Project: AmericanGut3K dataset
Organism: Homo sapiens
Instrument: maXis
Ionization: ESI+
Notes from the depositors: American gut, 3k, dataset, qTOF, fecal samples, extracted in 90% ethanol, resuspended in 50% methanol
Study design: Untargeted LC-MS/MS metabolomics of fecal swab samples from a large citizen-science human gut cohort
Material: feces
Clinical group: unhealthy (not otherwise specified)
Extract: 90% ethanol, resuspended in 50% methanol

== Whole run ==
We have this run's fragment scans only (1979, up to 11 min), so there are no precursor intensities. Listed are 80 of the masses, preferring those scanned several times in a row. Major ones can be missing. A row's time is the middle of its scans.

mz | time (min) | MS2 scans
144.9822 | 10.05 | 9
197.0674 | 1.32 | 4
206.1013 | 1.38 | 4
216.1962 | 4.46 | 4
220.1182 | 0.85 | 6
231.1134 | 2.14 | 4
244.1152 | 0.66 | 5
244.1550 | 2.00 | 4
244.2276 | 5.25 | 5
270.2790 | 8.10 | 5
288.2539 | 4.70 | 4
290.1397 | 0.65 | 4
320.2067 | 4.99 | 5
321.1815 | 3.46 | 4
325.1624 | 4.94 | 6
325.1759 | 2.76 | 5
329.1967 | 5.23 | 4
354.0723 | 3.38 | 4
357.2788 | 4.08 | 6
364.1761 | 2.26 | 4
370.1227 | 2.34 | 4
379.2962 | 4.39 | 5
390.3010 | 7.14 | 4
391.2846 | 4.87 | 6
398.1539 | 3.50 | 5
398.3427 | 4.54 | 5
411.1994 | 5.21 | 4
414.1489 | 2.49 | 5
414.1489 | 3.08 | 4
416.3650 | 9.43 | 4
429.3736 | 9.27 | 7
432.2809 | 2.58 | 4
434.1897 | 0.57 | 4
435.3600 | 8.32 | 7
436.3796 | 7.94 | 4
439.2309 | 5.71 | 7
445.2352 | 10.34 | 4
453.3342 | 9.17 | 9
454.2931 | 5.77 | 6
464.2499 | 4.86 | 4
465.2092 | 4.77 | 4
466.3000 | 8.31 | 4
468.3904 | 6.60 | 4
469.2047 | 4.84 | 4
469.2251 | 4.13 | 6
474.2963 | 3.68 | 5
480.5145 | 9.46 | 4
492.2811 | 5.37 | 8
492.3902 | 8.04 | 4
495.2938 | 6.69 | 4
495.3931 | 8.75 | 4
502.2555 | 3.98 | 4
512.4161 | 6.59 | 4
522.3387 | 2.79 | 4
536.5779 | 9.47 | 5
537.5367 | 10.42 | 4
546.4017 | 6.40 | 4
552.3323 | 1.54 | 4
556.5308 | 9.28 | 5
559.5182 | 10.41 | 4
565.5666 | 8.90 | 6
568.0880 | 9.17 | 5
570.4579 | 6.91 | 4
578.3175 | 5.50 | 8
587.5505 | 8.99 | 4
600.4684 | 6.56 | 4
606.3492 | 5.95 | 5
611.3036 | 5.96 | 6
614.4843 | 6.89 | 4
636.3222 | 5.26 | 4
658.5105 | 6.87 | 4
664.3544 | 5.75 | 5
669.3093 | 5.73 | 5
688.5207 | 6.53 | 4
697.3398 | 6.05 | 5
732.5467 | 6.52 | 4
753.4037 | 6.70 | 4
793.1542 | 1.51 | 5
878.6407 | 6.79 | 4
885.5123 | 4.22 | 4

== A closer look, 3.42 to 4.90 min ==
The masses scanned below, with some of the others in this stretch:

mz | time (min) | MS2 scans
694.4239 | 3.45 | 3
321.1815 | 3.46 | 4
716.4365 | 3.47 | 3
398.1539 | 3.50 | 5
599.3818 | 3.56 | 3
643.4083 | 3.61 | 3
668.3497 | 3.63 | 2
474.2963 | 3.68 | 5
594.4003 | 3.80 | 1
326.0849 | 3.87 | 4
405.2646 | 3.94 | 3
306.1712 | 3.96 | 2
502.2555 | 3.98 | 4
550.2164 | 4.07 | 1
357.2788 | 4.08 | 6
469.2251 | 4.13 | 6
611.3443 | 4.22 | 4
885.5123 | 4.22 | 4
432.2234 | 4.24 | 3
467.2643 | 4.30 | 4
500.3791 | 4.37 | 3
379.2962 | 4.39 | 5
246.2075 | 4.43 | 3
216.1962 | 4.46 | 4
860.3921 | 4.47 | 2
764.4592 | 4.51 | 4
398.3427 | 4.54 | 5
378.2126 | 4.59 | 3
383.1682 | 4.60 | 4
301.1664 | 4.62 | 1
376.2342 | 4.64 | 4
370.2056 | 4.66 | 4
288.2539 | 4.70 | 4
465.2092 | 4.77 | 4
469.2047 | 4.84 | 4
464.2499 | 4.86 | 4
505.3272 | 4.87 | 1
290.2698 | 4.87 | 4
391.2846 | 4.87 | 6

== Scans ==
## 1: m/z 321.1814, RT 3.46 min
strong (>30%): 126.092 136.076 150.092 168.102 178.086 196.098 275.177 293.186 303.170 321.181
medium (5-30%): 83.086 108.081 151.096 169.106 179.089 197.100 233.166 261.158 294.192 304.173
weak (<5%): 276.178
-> Ion C17H25N2O4+, likely [M+H]+ of C17H24N2O4; structure open. Confidence 0.91.
Annotated peaks: 321.181 = precursor; 303.170 = C17H23N2O3+ (loss of H2O); 293.186 = C16H25N2O3+ (loss of CO); 275.177 = C16H23N2O2+ (loss of CH2O2); 261.158 = C15H21N2O2+ (loss of C2H4O2); 233.166 = C14H21N2O+ (loss of C3H4O3); 196.098 = C10H14NO3+ (loss of C7H11NO); 178.086 = C10H12NO2+ (loss of C7H13NO2); 168.102 = C9H14NO2+ (loss of C8H11NO2); 136.076 = C8H10NO+ (loss of C9H15NO3); 126.092 = C7H12NO+ (loss of C10H13NO3); 108.081 = C7H10N+; 83.086 = C6H11+

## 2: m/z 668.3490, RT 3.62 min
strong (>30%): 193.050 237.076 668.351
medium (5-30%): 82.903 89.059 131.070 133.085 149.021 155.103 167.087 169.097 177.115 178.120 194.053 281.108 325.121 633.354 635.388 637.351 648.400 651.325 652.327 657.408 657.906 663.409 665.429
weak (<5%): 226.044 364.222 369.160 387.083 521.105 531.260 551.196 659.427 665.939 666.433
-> Ion C30H54NO15+, likely [M+NH4]+ of C30H50O15; structure open. Confidence 0.91. Likely class: Benzene and substituted derivatives.
Annotated peaks: 668.351 = precursor; 325.121 = C23H17O2+; 237.076 = C12H13O5+; 193.050 = C10H9O4+; 177.115 = C11H15NO+•; 131.070 = C6H11O3+; 89.059 = C4H9O2+

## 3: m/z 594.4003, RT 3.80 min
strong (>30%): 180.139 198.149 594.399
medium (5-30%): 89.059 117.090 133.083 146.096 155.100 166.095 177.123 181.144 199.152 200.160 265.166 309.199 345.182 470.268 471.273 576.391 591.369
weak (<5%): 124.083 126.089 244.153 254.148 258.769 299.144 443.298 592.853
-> Fragments with one fitting formula: 146.096 C10H12N+, 89.059 C4H9O2+.

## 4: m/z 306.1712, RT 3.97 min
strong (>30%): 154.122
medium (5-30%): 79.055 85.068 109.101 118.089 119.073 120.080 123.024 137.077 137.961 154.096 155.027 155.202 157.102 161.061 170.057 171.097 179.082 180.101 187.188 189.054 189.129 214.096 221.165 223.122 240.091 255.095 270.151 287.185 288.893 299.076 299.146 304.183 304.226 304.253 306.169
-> Fragments with one fitting formula: 120.080 C8H10N+, 109.101 C8H13+, 79.055 C6H7+.

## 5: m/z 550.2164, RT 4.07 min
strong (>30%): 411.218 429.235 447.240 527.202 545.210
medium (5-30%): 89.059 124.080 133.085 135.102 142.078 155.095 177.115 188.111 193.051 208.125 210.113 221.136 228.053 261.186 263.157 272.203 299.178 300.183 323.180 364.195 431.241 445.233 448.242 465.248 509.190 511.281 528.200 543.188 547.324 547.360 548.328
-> Fragments with one fitting formula: 135.102 C6H15O3+, 89.059 C4H9O2+.

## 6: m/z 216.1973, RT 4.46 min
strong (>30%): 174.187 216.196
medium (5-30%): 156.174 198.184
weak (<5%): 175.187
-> Tentative composition C12H26NO2+. A better scan would help confirm this.

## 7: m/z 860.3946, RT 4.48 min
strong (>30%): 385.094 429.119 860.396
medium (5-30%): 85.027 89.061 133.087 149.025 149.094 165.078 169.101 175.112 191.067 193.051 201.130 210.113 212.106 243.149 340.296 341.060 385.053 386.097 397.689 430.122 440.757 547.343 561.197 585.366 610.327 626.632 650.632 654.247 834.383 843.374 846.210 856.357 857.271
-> Fragments with one fitting formula: 169.101 C13H13+, 89.061 C4H9O2+.

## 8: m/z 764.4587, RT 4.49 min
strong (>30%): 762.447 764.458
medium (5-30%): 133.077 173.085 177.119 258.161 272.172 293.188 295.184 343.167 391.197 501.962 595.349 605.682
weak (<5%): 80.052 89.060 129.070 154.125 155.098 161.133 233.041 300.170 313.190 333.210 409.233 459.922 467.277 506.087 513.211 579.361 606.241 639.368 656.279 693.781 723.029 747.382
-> Fragments with one fitting formula: 161.133 C12H17+, 129.070 C10H9+, 89.060 C4H9O2+.

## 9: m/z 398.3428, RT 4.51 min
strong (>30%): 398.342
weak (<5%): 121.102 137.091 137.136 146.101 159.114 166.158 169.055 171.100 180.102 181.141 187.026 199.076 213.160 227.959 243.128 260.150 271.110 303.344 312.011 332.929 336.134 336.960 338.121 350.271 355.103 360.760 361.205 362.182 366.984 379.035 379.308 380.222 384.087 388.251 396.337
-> Tentative composition C27H44NO+. A better scan would help confirm this.

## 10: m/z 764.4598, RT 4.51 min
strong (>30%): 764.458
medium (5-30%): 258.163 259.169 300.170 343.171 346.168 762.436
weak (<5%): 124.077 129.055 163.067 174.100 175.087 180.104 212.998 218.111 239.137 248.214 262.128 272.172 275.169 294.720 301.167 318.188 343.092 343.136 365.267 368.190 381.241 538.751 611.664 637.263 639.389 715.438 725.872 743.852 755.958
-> Fragments with one fitting formula: 129.055 C6H9O3+.

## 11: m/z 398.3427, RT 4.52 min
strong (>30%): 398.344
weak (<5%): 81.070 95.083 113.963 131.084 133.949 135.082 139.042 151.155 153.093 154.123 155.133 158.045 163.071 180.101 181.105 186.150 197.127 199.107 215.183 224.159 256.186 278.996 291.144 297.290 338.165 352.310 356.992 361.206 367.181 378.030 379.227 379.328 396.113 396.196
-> Tentative composition C27H44NO+. A better scan would help confirm this.

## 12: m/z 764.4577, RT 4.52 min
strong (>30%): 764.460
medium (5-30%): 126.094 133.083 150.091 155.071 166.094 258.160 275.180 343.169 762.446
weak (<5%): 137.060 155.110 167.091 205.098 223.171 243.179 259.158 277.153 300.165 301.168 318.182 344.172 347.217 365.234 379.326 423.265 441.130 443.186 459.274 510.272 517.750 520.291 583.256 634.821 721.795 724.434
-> Fragments with one fitting formula: 155.071 C8H11O3+, 137.060 C8H9O2+.

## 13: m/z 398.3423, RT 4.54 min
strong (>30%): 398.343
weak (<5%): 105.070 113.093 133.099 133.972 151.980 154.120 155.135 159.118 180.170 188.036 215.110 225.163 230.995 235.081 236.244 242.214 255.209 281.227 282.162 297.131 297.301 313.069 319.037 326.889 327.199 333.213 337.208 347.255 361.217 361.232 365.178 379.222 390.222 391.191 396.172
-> Tentative composition C27H44NO+.

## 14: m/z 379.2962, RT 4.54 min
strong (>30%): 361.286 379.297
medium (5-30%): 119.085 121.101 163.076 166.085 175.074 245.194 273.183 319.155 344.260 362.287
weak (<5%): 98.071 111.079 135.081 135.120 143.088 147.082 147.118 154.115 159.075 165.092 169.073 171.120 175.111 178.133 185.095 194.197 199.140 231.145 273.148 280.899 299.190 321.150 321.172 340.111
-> Tentative composition C22H39N2O3+. A better scan would help confirm this. Confidence 0.80.
Annotated peaks: 379.297 = precursor; 361.286 = C22H37N2O2+ (loss of H2O); 185.095 = C13H13O+; 175.111 = C12H15O+; 175.074 = C11H11O2+; 166.085 = C9H12NO2+; 159.075 = C6H11N2O3+; 121.101 = C9H13+; 119.085 = C9H11+

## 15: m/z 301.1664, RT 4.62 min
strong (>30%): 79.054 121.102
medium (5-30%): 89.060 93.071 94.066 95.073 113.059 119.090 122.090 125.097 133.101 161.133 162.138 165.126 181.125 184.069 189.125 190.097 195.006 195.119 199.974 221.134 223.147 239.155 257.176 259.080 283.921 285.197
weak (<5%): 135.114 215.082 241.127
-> The ion is C15H25O6+. Possibly formed in the source. Confidence 0.93.
Annotated peaks: 165.126 = C11H17O+ (loss of C4H8O5); 161.133 = C12H17+ (loss of C3H8O6); 121.102 = C9H13+ (loss of C6H12O6); 113.059 = C6H9O2+ (loss of C9H16O4); 89.060 = C4H9O2+; 79.054 = C6H7+

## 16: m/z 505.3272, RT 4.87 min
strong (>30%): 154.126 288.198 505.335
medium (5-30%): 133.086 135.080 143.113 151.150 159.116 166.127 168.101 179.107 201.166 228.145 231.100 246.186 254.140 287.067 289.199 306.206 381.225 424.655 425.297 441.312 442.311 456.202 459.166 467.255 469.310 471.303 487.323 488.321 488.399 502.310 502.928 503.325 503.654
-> Mass differences fit CH2O2 + H2O to 441.312. Fragments with one fitting formula: 159.116 C12H15+, 135.080 C9H11O+.

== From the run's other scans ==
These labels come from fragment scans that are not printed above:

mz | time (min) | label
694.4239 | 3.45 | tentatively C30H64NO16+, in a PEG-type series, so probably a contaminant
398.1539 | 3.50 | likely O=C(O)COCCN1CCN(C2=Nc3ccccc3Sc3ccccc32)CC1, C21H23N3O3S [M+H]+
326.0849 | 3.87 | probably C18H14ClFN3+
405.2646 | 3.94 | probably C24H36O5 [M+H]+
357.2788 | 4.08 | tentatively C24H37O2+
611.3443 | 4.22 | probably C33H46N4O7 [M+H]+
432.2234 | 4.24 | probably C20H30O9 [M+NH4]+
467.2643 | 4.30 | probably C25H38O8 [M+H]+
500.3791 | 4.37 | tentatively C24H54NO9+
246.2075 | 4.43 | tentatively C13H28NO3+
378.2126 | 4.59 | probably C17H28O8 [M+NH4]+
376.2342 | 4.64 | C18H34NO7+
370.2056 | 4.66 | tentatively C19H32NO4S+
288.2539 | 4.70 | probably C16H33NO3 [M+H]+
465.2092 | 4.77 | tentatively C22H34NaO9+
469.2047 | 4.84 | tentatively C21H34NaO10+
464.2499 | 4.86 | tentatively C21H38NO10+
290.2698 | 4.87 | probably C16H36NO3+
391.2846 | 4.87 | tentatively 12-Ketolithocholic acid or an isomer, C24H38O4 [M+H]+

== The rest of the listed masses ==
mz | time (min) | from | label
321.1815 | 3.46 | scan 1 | probably C17H24N2O4 [M+H]+
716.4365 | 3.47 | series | likely a PEG-type polymer or detergent, one of a series 44.026 Da apart in neutral mass
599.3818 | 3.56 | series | likely a PEG-type polymer or detergent, one of a series 44.026 Da apart in neutral mass
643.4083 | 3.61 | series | likely a PEG-type polymer or detergent, one of a series 44.026 Da apart in neutral mass
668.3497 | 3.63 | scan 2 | probably C30H50O15 [M+NH4]+
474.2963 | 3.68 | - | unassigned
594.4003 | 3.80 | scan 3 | unassigned
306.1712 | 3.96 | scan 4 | unassigned
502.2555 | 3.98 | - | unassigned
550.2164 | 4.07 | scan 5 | unassigned
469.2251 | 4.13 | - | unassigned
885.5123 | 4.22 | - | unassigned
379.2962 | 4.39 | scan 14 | tentatively C22H39N2O3+
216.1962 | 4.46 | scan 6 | tentatively C12H26NO2+
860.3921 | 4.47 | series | likely a PEG-type polymer or detergent, one of a series 44.026 Da apart in neutral mass
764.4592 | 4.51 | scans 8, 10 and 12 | unassigned
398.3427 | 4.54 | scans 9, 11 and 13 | tentatively C27H44NO+
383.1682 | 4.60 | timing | probably [M+Na]+ of the molecule that gives 378.2126 (C17H28O8)
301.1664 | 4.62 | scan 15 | probably C15H25O6+
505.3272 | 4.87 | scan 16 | unassigned

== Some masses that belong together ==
- At 4.59 min, 2 masses probably come from one molecule, C17H28O8: 378.2126 [M+NH4]+ and 383.1682 [M+Na]+.